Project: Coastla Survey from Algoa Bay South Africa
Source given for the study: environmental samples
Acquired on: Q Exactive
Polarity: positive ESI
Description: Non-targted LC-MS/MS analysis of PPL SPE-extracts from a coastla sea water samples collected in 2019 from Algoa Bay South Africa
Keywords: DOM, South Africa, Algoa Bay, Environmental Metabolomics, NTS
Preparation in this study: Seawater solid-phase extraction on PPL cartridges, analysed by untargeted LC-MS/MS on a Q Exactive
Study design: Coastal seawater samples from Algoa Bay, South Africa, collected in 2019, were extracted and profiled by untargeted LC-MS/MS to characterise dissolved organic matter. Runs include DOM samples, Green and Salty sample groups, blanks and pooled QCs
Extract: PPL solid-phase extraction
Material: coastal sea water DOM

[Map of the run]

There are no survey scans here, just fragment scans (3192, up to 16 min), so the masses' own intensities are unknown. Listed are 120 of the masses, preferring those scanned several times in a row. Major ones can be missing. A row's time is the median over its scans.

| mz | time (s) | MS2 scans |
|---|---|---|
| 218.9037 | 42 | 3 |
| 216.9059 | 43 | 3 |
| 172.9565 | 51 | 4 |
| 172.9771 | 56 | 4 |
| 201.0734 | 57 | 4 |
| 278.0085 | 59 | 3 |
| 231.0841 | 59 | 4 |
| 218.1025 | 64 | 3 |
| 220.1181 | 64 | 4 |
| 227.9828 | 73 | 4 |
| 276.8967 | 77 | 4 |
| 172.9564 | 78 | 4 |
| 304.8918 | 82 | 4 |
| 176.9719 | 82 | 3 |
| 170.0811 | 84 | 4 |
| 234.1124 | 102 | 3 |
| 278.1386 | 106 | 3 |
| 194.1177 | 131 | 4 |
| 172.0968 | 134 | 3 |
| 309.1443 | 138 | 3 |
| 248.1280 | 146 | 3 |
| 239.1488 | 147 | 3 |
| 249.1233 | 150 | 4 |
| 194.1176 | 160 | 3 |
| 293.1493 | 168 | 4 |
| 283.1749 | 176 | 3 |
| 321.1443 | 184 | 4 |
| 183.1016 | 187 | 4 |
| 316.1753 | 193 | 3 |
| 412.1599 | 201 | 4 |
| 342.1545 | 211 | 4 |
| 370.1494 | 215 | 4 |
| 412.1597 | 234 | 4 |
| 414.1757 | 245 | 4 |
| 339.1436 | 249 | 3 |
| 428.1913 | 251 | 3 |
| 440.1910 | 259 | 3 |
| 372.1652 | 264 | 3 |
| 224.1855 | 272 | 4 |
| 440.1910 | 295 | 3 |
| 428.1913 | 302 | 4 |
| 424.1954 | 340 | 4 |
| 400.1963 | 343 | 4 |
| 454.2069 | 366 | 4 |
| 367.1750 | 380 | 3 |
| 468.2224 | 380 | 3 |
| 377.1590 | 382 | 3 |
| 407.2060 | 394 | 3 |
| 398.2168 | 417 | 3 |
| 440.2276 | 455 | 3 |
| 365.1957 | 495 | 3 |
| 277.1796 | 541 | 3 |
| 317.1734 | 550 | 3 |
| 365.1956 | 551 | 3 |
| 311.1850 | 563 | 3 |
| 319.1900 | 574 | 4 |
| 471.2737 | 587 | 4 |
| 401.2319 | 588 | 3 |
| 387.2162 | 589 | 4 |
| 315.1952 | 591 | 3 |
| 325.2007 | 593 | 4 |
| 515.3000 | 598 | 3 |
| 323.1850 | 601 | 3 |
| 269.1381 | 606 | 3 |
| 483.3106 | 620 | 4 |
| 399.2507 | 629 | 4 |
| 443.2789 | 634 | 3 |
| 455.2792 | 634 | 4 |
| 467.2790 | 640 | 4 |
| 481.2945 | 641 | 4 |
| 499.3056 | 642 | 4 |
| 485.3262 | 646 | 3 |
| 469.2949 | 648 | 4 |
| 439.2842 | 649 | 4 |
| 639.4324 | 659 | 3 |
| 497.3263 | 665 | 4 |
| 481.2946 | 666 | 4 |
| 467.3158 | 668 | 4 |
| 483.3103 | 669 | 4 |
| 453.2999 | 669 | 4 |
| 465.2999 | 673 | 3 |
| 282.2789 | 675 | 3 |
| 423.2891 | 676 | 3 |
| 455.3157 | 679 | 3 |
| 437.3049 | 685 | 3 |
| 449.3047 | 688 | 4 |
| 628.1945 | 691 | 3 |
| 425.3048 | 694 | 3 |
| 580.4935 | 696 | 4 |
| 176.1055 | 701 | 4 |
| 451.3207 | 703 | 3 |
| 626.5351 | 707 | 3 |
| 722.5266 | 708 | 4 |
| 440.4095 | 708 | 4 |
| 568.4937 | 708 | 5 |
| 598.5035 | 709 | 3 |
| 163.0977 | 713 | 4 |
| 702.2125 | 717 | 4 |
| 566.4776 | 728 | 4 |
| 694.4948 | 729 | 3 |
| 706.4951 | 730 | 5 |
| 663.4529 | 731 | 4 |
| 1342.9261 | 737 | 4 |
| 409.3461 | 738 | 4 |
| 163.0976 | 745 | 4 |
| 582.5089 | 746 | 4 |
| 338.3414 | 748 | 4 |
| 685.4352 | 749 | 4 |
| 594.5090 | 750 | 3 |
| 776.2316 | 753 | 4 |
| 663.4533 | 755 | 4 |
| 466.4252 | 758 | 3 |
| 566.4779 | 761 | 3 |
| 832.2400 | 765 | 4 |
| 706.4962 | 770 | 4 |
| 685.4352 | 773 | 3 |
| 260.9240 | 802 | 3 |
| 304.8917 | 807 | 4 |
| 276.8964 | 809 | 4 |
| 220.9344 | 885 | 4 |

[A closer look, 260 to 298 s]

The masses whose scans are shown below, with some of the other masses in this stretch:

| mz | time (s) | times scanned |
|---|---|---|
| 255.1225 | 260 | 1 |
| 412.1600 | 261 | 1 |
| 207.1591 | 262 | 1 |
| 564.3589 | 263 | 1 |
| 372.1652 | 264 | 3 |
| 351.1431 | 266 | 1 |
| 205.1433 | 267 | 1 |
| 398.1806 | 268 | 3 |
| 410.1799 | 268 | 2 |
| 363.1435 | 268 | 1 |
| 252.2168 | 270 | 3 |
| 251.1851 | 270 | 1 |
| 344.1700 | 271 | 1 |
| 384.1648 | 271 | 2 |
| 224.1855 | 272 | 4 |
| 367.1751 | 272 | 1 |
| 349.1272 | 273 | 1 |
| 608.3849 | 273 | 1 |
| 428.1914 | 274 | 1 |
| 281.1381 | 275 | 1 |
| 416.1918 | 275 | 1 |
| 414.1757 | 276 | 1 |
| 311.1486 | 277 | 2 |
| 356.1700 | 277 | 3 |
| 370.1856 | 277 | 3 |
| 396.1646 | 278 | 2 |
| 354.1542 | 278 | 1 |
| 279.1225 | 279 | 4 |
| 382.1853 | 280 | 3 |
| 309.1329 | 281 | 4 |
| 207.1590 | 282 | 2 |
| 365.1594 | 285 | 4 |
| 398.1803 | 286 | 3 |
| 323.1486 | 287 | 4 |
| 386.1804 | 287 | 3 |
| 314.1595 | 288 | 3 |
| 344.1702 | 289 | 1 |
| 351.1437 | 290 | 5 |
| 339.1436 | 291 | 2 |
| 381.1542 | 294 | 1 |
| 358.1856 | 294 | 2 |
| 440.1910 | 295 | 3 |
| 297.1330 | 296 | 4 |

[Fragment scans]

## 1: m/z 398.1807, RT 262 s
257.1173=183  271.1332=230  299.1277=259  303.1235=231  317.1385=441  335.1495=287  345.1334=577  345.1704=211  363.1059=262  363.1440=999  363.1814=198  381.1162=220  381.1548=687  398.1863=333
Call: C19H28NO8+; most likely C19H24O8 as [M+NH4]+. No structure assigned. Estimated probability 0.96.
Peak assignments: 381.1548 C19H25O8+ loss of NH3; 363.1440 C19H23O7+ loss of H2O + NH3; 345.1334 C19H21O6+ loss of 2 H2O + NH3; 335.1495 C18H23O6+ loss of CH5NO2; 317.1385 C18H21O5+; 303.1235 C17H19O5+; 299.1277 C18H19O4+; 271.1332 C17H19O3+; 257.1173 C16H17O3+

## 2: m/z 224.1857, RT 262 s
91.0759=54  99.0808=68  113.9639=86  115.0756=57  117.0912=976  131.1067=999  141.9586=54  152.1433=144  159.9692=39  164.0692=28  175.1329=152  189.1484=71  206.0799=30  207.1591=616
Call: C10H26NO4+; most likely C10H22O4 as [M+NH4]+. No structure assigned. Estimated probability 0.97. Class: Organooxygen compounds.
Peak assignments: 207.1591 C10H23O4+ loss of NH3; 189.1484 C10H21O3+ loss of H2O + NH3; 175.1329 C9H19O3+; 152.1433 C10H18N+; 131.1067 C7H15O2+; 117.0912 C6H13O2+; 115.0756 C6H11O2+; 99.0808 C6H11O+; 91.0759 C4H11O2+ loss of C6H15NO2
Structure candidates for C10H22O4 [M+NH4]+, most likely first: COCC(C)OCC(C)OCC(C)O (8%); 3-[3-(3-methoxypropoxy)propoxy]propan-1-ol, COCCCOCCCOCCCO (7%); 1-[1-(2-methoxypropoxy)propan-2-yloxy]propan-2-ol, COC(C)COCC(C)OCC(C)O (7%); 1-[2-(2-methoxypropoxy)propoxy]propan-2-ol, COC(C)COC(C)COCC(C)O (3%); none of these (75%)

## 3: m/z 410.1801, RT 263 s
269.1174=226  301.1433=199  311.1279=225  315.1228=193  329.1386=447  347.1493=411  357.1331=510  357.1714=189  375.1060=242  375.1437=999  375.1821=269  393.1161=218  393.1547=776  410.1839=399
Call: C20H28NO8+; most likely C20H24O8 as [M+NH4]+. No structure assigned. Estimated probability 0.95.
Peak assignments: 410.1839 C20H28NO8+ (precursor); 393.1547 C20H25O8+ loss of NH3; 375.1437 C20H23O7+ loss of H2O + NH3; 357.1331 C20H21O6+ loss of 2 H2O + NH3; 347.1493 C19H23O6+ loss of CH5NO2; 329.1386 C19H21O5+; 315.1228 C18H19O5+; 311.1279 C19H19O4+; 301.1433 C18H21O4+ loss of C2H7NO4; 269.1174 C17H17O3+

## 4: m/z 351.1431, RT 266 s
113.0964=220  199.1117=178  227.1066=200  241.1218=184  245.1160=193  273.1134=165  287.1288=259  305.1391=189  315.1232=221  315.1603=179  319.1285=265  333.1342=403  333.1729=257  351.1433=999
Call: C18H23O7+; most likely C18H22O7 as [M+H]+. No structure assigned. Estimated probability 0.94.
Peak assignments: 351.1433 C18H23O7+ (precursor); 333.1342 C18H21O6+ loss of H2O; 315.1232 C18H19O5+ loss of 2 H2O; 305.1391 C17H21O5+ loss of CH2O2; 241.1218 C16H17O2+ loss of C2H6O5; 227.1066 C15H15O2+ loss of C3H8O5; 199.1117 C14H15O+ loss of C4H8O6; 113.0964 C7H13O+

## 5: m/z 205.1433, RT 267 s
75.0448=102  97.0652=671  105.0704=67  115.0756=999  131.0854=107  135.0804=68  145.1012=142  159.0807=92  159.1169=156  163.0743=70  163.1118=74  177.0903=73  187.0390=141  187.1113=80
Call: C10H21O4+; most likely C10H20O4 as [M+H]+. No structure assigned. Estimated probability 0.95.
Peak assignments: 115.0756 C6H11O2+ loss of C4H10O2; 105.0704 C8H9+; 97.0652 C6H9O+; 75.0448 C3H7O2+ loss of C7H14O2

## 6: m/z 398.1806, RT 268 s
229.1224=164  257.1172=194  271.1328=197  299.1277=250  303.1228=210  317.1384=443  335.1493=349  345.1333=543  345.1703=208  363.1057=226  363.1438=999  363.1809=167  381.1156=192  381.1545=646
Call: C19H28NO8+; most likely C19H24O8 as [M+NH4]+. No structure assigned. Estimated probability 0.97.
Peak assignments: 381.1545 C19H25O8+ loss of NH3; 363.1438 C19H23O7+ loss of H2O + NH3; 345.1333 C19H21O6+ loss of 2 H2O + NH3; 335.1493 C18H23O6+ loss of CH5NO2; 317.1384 C18H21O5+; 303.1228 C17H19O5+; 299.1277 C18H19O4+; 271.1328 C17H19O3+; 257.1172 C16H17O3+; 229.1224 C15H17O2+ loss of C4H11NO6

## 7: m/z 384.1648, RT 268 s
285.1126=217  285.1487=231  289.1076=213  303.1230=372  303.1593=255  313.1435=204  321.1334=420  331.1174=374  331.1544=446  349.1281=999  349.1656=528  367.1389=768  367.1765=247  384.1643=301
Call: C18H26NO8+; most likely C18H22O8 as [M+NH4]+. No structure assigned. Estimated probability 0.97.
Peak assignments: 384.1643 C18H26NO8+ (precursor); 367.1389 C18H23O8+ loss of NH3; 349.1281 C18H21O7+ loss of H2O + NH3; 331.1174 C18H19O6+ loss of 2 H2O + NH3; 321.1334 C17H21O6+ loss of CH5NO2; 303.1230 C17H19O5+; 289.1076 C16H17O5+; 285.1126 C17H17O4+

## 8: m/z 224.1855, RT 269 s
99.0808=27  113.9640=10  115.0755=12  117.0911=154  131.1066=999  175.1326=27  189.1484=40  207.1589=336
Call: C10H26NO4+; most likely C10H22O4 as [M+NH4]+. No structure assigned. Estimated probability 0.99. Class: Organooxygen compounds.
Peak assignments: 207.1589 C10H23O4+ loss of NH3; 189.1484 C10H21O3+ loss of H2O + NH3; 131.1066 C7H15O2+; 117.0911 C6H13O2+
Structure candidates for C10H22O4 [M+NH4]+, most likely first: COCC(C)OCC(C)OCC(C)O (8%); 3-[3-(3-methoxypropoxy)propoxy]propan-1-ol, COCCCOCCCOCCCO (7%); 1-[1-(2-methoxypropoxy)propan-2-yloxy]propan-2-ol, COC(C)COCC(C)OCC(C)O (7%); 1-[2-(2-methoxypropoxy)propoxy]propan-2-ol, COC(C)COC(C)COCC(C)O (3%); none of these (75%)

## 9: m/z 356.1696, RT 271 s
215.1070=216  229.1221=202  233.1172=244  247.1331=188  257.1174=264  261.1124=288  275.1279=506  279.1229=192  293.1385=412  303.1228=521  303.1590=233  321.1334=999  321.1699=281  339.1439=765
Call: C17H26NO7+; most likely C17H22O7 as [M+NH4]+. No structure assigned. Estimated probability 0.97.
Peak assignments: 339.1439 C17H23O7+ loss of NH3; 321.1334 C17H21O6+ loss of H2O + NH3; 303.1228 C17H19O5+ loss of 2 H2O + NH3; 293.1385 C16H21O5+ loss of CH5NO2; 279.1229 C15H19O5+ loss of C2H7NO2; 275.1279 C16H19O4+; 261.1124 C15H17O4+; 257.1174 C16H17O3+; 247.1331 C15H19O3+ loss of C2H7NO4; 233.1172 C14H17O3+ loss of C3H9NO4; 229.1221 C15H17O2+; 215.1070 C14H15O2+

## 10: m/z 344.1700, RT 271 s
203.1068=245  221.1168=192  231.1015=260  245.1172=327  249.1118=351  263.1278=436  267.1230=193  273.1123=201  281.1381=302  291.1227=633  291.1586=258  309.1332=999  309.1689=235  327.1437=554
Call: C16H26NO7+; most likely C16H22O7 as [M+NH4]+. No structure assigned. Estimated probability 0.96.
Peak assignments: 327.1437 C16H23O7+ loss of NH3; 309.1332 C16H21O6+ loss of H2O + NH3; 291.1227 C16H19O5+ loss of 2 H2O + NH3; 281.1381 C15H21O5+ loss of CH5NO2; 273.1123 C16H17O4+; 267.1230 C14H19O5+ loss of C2H7NO2; 263.1278 C15H19O4+; 249.1118 C14H17O4+; 245.1172 C15H17O3+; 231.1015 C14H15O3+; 221.1168 C13H17O3+ loss of C3H9NO4; 203.1068 C13H15O2+

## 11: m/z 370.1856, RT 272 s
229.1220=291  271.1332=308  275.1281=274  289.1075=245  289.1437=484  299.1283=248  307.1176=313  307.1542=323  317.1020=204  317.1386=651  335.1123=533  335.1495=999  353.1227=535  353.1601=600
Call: C18H28NO7+; most likely C18H24O7 as [M+NH4]+. No structure assigned. Estimated probability 0.98.
Peak assignments: 353.1601 C18H25O7+ loss of NH3; 335.1495 C18H23O6+ loss of H2O + NH3; 317.1386 C18H21O5+ loss of 2 H2O + NH3; 307.1542 C17H23O5+ loss of CH5NO2; 307.1176 C16H19O6+; 299.1283 C18H19O4+; 289.1437 C17H21O4+; 289.1075 C16H17O5+; 275.1281 C16H19O4+; 271.1332 C17H19O3+; 229.1220 C15H17O2+

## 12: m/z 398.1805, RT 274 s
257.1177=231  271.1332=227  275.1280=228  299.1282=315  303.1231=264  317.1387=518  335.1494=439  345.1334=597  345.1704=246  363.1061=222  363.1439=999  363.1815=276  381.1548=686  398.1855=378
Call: C19H28NO8+; most likely C19H24O8 as [M+NH4]+. No structure assigned. Estimated probability 0.97.
Peak assignments: 398.1855 C19H28NO8+ (precursor); 381.1548 C19H25O8+ loss of NH3; 363.1439 C19H23O7+ loss of H2O + NH3; 345.1334 C19H21O6+ loss of 2 H2O + NH3; 335.1494 C18H23O6+ loss of CH5NO2; 317.1387 C18H21O5+; 303.1231 C17H19O5+; 299.1282 C18H19O4+; 275.1280 C16H19O4+ loss of C3H9NO4; 271.1332 C17H19O3+; 257.1177 C16H17O3+

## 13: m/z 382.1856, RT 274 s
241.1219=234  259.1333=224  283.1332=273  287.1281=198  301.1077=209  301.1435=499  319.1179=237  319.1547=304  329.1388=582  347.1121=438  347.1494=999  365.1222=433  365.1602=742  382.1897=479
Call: C19H28NO7+; most likely C19H24O7 as [M+NH4]+. No structure assigned. Estimated probability 0.94.
Peak assignments: 382.1897 C19H28NO7+ (precursor); 365.1602 C19H25O7+ loss of NH3; 347.1494 C19H23O6+ loss of H2O + NH3; 329.1388 C19H21O5+ loss of 2 H2O + NH3; 319.1547 C18H23O5+ loss of CH5NO2; 319.1179 C17H19O6+; 301.1435 C18H21O4+; 301.1077 C17H17O5+; 287.1281 C17H19O4+; 283.1332 C18H19O3+; 259.1333 C16H19O3+ loss of C3H9NO4; 241.1219 C16H17O2+

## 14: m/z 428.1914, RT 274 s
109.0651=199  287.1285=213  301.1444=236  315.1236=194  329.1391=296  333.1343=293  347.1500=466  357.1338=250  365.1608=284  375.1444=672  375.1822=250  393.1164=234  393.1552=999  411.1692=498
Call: C20H30NO9+; most likely C20H26O9 as [M+NH4]+. No structure assigned. Estimated probability 0.95.
Peak assignments: 393.1552 C20H25O8+ loss of H2O + NH3; 375.1444 C20H23O7+ loss of 2 H2O + NH3; 357.1338 C20H21O6+; 347.1500 C19H23O6+; 333.1343 C18H21O6+; 329.1391 C19H21O5+; 315.1236 C18H19O5+; 301.1444 C18H21O4+; 287.1285 C17H19O4+; 109.0651 C7H9O+

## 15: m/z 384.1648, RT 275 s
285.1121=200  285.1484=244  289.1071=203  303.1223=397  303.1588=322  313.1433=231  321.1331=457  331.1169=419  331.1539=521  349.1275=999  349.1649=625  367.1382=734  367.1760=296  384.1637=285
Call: C18H26NO8+; most likely C18H22O8 as [M+NH4]+. No structure assigned. Estimated probability 0.96.
Peak assignments: 384.1637 C18H26NO8+ (precursor); 367.1382 C18H23O8+ loss of NH3; 349.1275 C18H21O7+ loss of H2O + NH3; 331.1169 C18H19O6+ loss of 2 H2O + NH3; 321.1331 C17H21O6+ loss of CH5NO2; 303.1223 C17H19O5+; 289.1071 C16H17O5+; 285.1121 C17H17O4+

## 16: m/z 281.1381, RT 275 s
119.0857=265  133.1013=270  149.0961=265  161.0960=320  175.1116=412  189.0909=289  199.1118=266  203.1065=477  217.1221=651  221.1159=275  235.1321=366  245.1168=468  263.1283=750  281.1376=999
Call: C15H21O5+; most likely C15H20O5 as [M+H]+. No structure assigned. Estimated probability 0.89.
Peak assignments: 281.1376 C15H21O5+ (precursor); 263.1283 C15H19O4+ loss of H2O; 245.1168 C15H17O3+ loss of 2 H2O; 235.1321 C14H19O3+ loss of CH2O2; 217.1221 C14H17O2+ loss of CH2O2 + H2O; 203.1065 C13H15O2+ loss of C2H6O3; 199.1118 C14H15O+; 189.0909 C12H13O2+ loss of C3H8O3; 119.0857 C9H11+ loss of C6H10O5

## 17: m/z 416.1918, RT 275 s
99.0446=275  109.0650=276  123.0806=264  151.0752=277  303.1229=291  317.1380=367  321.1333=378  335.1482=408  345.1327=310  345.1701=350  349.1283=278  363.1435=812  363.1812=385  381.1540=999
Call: C19H30NO9+; most likely C19H26O9 as [M+NH4]+. No structure assigned. Estimated probability 0.97.
Peak assignments: 381.1540 C19H25O8+ loss of H2O + NH3; 363.1435 C19H23O7+ loss of 2 H2O + NH3; 349.1283 C18H21O7+; 345.1327 C19H21O6+; 335.1482 C18H23O6+; 321.1333 C17H21O6+; 317.1380 C18H21O5+; 303.1229 C17H19O5+; 151.0752 C9H11O2+; 109.0650 C7H9O+; 99.0446 C5H7O2+

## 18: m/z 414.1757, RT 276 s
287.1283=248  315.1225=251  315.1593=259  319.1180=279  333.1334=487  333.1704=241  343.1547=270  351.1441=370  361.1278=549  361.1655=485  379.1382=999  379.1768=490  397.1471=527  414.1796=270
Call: C19H28NO9+; most likely C19H24O9 as [M+NH4]+. No structure assigned. Estimated probability 0.94.
Peak assignments: 414.1796 C19H28NO9+ (precursor); 379.1382 C19H23O8+ loss of H2O + NH3; 361.1278 C19H21O7+ loss of 2 H2O + NH3; 351.1441 C18H23O7+ loss of CH5NO2; 333.1334 C18H21O6+; 319.1180 C17H19O6+; 315.1225 C18H19O5+; 287.1283 C17H19O4+

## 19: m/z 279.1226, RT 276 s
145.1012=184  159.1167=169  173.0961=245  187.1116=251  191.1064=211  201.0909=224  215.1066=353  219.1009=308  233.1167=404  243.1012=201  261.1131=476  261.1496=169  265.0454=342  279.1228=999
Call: Ion formula C15H19O5+; adduct and structure open. Estimated probability 1.00.
Peak assignments: 279.1228 C15H19O5+ (precursor); 261.1131 C15H17O4+ loss of H2O; 243.1012 C15H15O3+ loss of 2 H2O; 233.1167 C14H17O3+ loss of CH2O2; 219.1009 C13H15O3+ loss of C2H4O2; 215.1066 C14H15O2+ loss of CH2O2 + H2O; 201.0909 C13H13O2+ loss of C2H6O3; 191.1064 C12H15O2+ loss of C3H4O3

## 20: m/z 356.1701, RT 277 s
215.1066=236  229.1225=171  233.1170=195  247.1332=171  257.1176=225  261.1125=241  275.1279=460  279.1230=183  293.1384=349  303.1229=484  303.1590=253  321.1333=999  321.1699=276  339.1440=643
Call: C17H26NO7+; most likely C17H22O7 as [M+NH4]+. No structure assigned. Estimated probability 0.98.
Peak assignments: 339.1440 C17H23O7+ loss of NH3; 321.1333 C17H21O6+ loss of H2O + NH3; 303.1229 C17H19O5+ loss of 2 H2O + NH3; 293.1384 C16H21O5+ loss of CH5NO2; 279.1230 C15H19O5+ loss of C2H7NO2; 275.1279 C16H19O4+; 261.1125 C15H17O4+; 257.1176 C16H17O3+; 247.1332 C15H19O3+ loss of C2H7NO4; 233.1170 C14H17O3+ loss of C3H9NO4; 229.1225 C15H17O2+; 215.1066 C14H15O2+

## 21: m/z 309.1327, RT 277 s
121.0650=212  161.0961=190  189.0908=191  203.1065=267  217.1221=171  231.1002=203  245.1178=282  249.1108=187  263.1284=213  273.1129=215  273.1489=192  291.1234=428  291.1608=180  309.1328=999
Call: C16H21O6+; most likely C16H20O6 as [M+H]+. No structure assigned. Estimated probability 0.93.
Peak assignments: 309.1328 C16H21O6+ (precursor); 291.1234 C16H19O5+ loss of H2O; 273.1129 C16H17O4+ loss of 2 H2O; 263.1284 C15H19O4+ loss of CH2O2; 245.1178 C15H17O3+ loss of CH2O2 + H2O; 217.1221 C14H17O2+ loss of C2H4O4; 203.1065 C13H15O2+ loss of C3H6O4; 189.0908 C12H13O2+ loss of C4H8O4; 121.0650 C8H9O+ loss of C8H12O5

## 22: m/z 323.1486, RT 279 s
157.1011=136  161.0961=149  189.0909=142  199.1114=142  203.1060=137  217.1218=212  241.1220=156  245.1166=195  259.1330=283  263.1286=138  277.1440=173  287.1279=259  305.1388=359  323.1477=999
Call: Ion formula C17H23O6+; adduct and structure open. Estimated probability 0.99.
Peak assignments: 323.1477 C17H23O6+ (precursor); 305.1388 C17H21O5+ loss of H2O; 287.1279 C17H19O4+ loss of 2 H2O; 277.1440 C16H21O4+ loss of CH2O2; 263.1286 C15H19O4+ loss of C2H4O2; 259.1330 C16H19O3+ loss of CH2O2 + H2O; 245.1166 C15H17O3+ loss of C2H6O3; 241.1220 C16H17O2+; 217.1218 C14H17O2+ loss of C3H6O4; 203.1060 C13H15O2+ loss of C4H8O4; 199.1114 C14H15O+ loss of C3H8O5; 189.0909 C12H13O2+ loss of C5H10O4

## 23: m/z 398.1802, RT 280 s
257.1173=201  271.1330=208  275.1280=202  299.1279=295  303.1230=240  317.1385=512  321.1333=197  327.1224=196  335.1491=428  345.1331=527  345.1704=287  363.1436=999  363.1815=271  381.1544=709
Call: C19H28NO8+; most likely C19H24O8 as [M+NH4]+. No structure assigned. Estimated probability 0.97.
Peak assignments: 381.1544 C19H25O8+ loss of NH3; 363.1436 C19H23O7+ loss of H2O + NH3; 345.1331 C19H21O6+ loss of 2 H2O + NH3; 335.1491 C18H23O6+ loss of CH5NO2; 327.1224 C19H19O5+; 321.1333 C17H21O6+ loss of C2H7NO2; 317.1385 C18H21O5+; 303.1230 C17H19O5+; 299.1279 C18H19O4+; 275.1280 C16H19O4+ loss of C3H9NO4; 271.1330 C17H19O3+; 257.1173 C16H17O3+

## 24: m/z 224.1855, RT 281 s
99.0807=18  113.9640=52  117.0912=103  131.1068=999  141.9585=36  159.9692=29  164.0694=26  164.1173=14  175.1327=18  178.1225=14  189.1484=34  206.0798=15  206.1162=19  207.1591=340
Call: C10H26NO4+; most likely C10H22O4 as [M+NH4]+. No structure assigned. Estimated probability 0.98. Class: Organooxygen compounds.
Peak assignments: 207.1591 C10H23O4+ loss of NH3; 131.1068 C7H15O2+; 117.0912 C6H13O2+
Structure candidates for C10H22O4 [M+NH4]+, most likely first: COCC(C)OCC(C)OCC(C)O (8%); 3-[3-(3-methoxypropoxy)propoxy]propan-1-ol, COCCCOCCCOCCCO (7%); 1-[1-(2-methoxypropoxy)propan-2-yloxy]propan-2-ol, COC(C)COCC(C)OCC(C)O (7%); 1-[2-(2-methoxypropoxy)propoxy]propan-2-ol, COC(C)COC(C)COCC(C)O (3%); none of these (75%)

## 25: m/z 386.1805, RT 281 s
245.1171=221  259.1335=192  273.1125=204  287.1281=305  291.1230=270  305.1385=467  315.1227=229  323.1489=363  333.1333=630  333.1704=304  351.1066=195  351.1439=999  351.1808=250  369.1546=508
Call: C18H28NO8+; most likely C18H24O8 as [M+NH4]+. No structure assigned. Estimated probability 0.97.
Peak assignments: 369.1546 C18H25O8+ loss of NH3; 351.1439 C18H23O7+ loss of H2O + NH3; 333.1333 C18H21O6+ loss of 2 H2O + NH3; 323.1489 C17H23O6+ loss of CH5NO2; 315.1227 C18H19O5+; 305.1385 C17H21O5+; 291.1230 C16H19O5+; 287.1281 C17H19O4+; 273.1125 C16H17O4+; 259.1335 C16H19O3+; 245.1171 C15H17O3+

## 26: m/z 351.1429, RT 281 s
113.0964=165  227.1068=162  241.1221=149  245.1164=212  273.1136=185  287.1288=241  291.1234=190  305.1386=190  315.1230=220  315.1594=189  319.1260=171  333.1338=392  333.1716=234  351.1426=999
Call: C18H23O7+; most likely C18H22O7 as [M+H]+. No structure assigned. Estimated probability 0.95.
Peak assignments: 351.1426 C18H23O7+ (precursor); 333.1338 C18H21O6+ loss of H2O; 315.1230 C18H19O5+ loss of 2 H2O; 305.1386 C17H21O5+ loss of CH2O2; 291.1234 C16H19O5+ loss of C2H4O2; 245.1164 C15H17O3+ loss of C3H6O4; 241.1221 C16H17O2+ loss of C2H6O5; 227.1068 C15H15O2+ loss of C3H8O5; 113.0964 C7H13O+

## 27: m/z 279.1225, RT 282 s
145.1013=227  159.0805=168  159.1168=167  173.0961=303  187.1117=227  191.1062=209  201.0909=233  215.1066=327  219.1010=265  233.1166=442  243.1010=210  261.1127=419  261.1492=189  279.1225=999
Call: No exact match. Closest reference: a known compound, CC(C(=O)O)=C1CCC2(C)CCC(=O)C(C)C2C1=O ([M+H]+ 265.1434), shifted by +13.9793 (+O -H2). That gives C15H18O5 ([M+H]+). The formula is firmer than the structure.
Peak assignments: 279.1225 C15H19O5+ (precursor); 261.1127 C15H17O4+ loss of H2O; 243.1010 C15H15O3+ loss of 2 H2O; 233.1166 C14H17O3+ loss of CH2O2; 219.1010 C13H15O3+ loss of C2H4O2; 215.1066 C14H15O2+ loss of CH2O2 + H2O; 191.1062 C12H15O2+ loss of C3H4O3; 159.0805 C11H11O+ loss of C4H8O4

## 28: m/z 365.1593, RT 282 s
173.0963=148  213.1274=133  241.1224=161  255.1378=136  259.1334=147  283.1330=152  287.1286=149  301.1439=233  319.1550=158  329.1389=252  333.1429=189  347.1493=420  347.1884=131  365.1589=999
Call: Ion formula C19H25O7+; adduct and structure open. Estimated probability 1.00.
Peak assignments: 365.1589 C19H25O7+ (precursor); 347.1493 C19H23O6+ loss of H2O; 329.1389 C19H21O5+ loss of 2 H2O; 319.1550 C18H23O5+ loss of CH2O2; 301.1439 C18H21O4+ loss of CH2O2 + H2O; 287.1286 C17H19O4+ loss of C2H6O3; 283.1330 C18H19O3+; 259.1334 C16H19O3+ loss of C3H6O4; 255.1378 C17H19O2+ loss of C2H6O5; 241.1224 C16H17O2+ loss of C3H8O5; 213.1274 C15H17O+ loss of C4H8O6

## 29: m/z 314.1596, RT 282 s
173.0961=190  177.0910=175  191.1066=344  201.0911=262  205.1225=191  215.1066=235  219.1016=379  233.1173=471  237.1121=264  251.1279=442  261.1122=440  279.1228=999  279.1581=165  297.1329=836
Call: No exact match. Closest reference: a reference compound, C=C1C(=O)OC2C1CCC(C)C1(CCC(=O)O1)C2(C)O ([M+NH4]+ 298.1649), shifted by +15.9949 (+O). Likely C15H20O6, observed as [M+NH4]+. Treat the relationship as a lead only.
Peak assignments: 297.1329 C15H21O6+ loss of NH3; 279.1228 C15H19O5+ loss of H2O + NH3; 261.1122 C15H17O4+ loss of 2 H2O + NH3; 251.1279 C14H19O4+ loss of CH5NO2; 237.1121 C13H17O4+ loss of C2H7NO2; 233.1173 C14H17O3+; 219.1016 C13H15O3+; 215.1066 C14H15O2+; 205.1225 C13H17O2+ loss of C2H7NO4; 201.0911 C13H13O2+; 191.1066 C12H15O2+ loss of C3H9NO4; 177.0910 C11H13O2+ loss of C4H11NO4

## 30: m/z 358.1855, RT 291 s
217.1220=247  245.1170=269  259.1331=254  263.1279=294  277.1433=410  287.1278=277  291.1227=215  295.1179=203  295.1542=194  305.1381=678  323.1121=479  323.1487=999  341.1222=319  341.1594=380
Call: C17H28NO7+; most likely C17H24O7 as [M+NH4]+. No structure assigned. Estimated probability 0.96.
Peak assignments: 341.1594 C17H25O7+ loss of NH3; 323.1487 C17H23O6+ loss of H2O + NH3; 305.1381 C17H21O5+ loss of 2 H2O + NH3; 295.1542 C16H23O5+ loss of CH5NO2; 295.1179 C15H19O6+; 291.1227 C16H19O5+; 287.1278 C17H19O4+; 277.1433 C16H21O4+; 263.1279 C15H19O4+; 259.1331 C16H19O3+; 245.1170 C15H17O3+; 217.1220 C14H17O2+
Structure candidates for C17H24O7 [M+NH4]+, most likely first: COC(=O)CC1C(=O)OC2OC3(C)CCC4C(C)CCC1C24OO3 (12%); none of these (88%)

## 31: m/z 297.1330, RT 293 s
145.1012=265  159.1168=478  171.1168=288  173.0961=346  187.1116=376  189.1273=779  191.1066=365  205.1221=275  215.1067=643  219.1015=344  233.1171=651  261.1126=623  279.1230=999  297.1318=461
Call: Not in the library, but it fragments like Artemisitene (C=C1C(=O)OC2OC3(C)CCC4C(C)CCC1C24OO3) offset by +15.9949 = +O. Formula C15H20O6, [M+H]+. The formula is firmer than the structure.
Peak assignments: 297.1318 C15H21O6+ (precursor); 279.1230 C15H19O5+ loss of H2O; 261.1126 C15H17O4+ loss of 2 H2O; 233.1171 C14H17O3+ loss of CH2O2 + H2O; 219.1015 C13H15O3+ loss of C2H6O3; 215.1067 C14H15O2+; 205.1221 C13H17O2+ loss of C2H4O4; 191.1066 C12H15O2+ loss of C3H6O4; 189.1273 C13H17O+ loss of C2H4O5; 171.1168 C13H15+ loss of C2H6O6

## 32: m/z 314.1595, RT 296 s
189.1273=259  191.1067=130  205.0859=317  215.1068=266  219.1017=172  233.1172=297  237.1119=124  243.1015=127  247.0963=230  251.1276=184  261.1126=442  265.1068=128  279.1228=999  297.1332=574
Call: C15H24NO6+; most likely C15H20O6 as [M+NH4]+. No structure assigned. Estimated probability 0.95.
Peak assignments: 297.1332 C15H21O6+ loss of NH3; 279.1228 C15H19O5+ loss of H2O + NH3; 265.1068 C14H17O5+; 261.1126 C15H17O4+ loss of 2 H2O + NH3; 251.1276 C14H19O4+ loss of CH5NO2; 247.0963 C14H15O4+; 243.1015 C15H15O3+; 237.1119 C13H17O4+ loss of C2H7NO2; 233.1172 C14H17O3+; 219.1017 C13H15O3+; 215.1068 C14H15O2+; 205.0859 C12H13O3+; 191.1067 C12H15O2+ loss of C3H9NO4; 189.1273 C13H17O+ loss of C2H7NO5

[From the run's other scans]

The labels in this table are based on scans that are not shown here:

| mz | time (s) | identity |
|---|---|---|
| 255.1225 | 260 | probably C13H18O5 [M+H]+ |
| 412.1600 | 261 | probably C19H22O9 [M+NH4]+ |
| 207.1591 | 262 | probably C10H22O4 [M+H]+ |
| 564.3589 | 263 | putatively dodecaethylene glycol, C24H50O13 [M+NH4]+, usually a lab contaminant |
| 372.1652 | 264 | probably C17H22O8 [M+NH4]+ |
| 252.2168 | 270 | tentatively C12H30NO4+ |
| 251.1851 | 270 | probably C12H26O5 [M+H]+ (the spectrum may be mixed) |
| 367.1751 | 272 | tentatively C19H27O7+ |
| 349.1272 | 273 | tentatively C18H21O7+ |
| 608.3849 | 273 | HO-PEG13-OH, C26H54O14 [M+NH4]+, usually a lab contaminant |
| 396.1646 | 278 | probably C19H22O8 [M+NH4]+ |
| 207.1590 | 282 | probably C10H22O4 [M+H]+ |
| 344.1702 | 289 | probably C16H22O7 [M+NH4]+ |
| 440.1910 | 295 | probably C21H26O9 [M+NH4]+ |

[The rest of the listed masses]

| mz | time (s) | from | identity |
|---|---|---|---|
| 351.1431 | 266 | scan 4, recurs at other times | probably C18H22O7 [M+H]+ (perhaps background, or a peak's tail) |
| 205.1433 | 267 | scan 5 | probably C10H20O4 [M+H]+ |
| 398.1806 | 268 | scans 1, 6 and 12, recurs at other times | probably C19H24O8 [M+NH4]+ (perhaps background, or a peak's tail) |
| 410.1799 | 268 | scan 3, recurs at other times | probably C20H24O8 [M+NH4]+ (perhaps background, or a peak's tail) |
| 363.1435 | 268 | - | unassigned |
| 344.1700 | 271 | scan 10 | probably C16H22O7 [M+NH4]+ |
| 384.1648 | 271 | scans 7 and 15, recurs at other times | probably C18H22O8 [M+NH4]+ (perhaps background, or a peak's tail) |
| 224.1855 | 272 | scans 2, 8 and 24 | probably C10H22O4 [M+NH4]+ |
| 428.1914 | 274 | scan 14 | probably C20H26O9 [M+NH4]+ |
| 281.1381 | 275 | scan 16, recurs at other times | probably C15H20O5 [M+H]+ (perhaps background, or a peak's tail) |
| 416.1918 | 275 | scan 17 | probably C19H26O9 [M+NH4]+ |
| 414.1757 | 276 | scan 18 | probably C19H24O9 [M+NH4]+ |
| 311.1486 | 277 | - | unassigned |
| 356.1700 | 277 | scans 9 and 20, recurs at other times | probably C17H22O7 [M+NH4]+ (perhaps background, or a peak's tail) |
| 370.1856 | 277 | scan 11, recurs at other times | probably C18H24O7 [M+NH4]+ (perhaps background, or a peak's tail) |
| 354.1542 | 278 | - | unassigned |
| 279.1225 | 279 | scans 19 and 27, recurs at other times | probably C15H18O5 [M+H]+ (perhaps background, or a peak's tail) |
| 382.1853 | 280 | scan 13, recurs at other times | probably C19H24O7 [M+NH4]+ (perhaps background, or a peak's tail) |
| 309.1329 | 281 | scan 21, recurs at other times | probably C16H20O6 [M+H]+ (perhaps background, or a peak's tail) |
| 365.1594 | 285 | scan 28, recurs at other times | C19H25O7+ (perhaps background, or a peak's tail) |
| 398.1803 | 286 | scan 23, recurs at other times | probably C19H24O8 [M+NH4]+ (perhaps background, or a peak's tail) |
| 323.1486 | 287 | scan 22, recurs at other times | C17H23O6+ (perhaps background, or a peak's tail) |
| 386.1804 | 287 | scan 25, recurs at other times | probably C18H24O8 [M+NH4]+ (perhaps background, or a peak's tail) |
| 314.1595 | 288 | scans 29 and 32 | probably C15H20O6 [M+NH4]+ |
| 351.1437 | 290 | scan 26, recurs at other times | probably C18H22O7 [M+H]+ (perhaps background, or a peak's tail) |
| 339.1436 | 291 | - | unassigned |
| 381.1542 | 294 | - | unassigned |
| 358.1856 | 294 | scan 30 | probably C17H24O7 [M+NH4]+ |
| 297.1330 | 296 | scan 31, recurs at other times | probably C15H20O6 [M+H]+ (perhaps background, or a peak's tail) |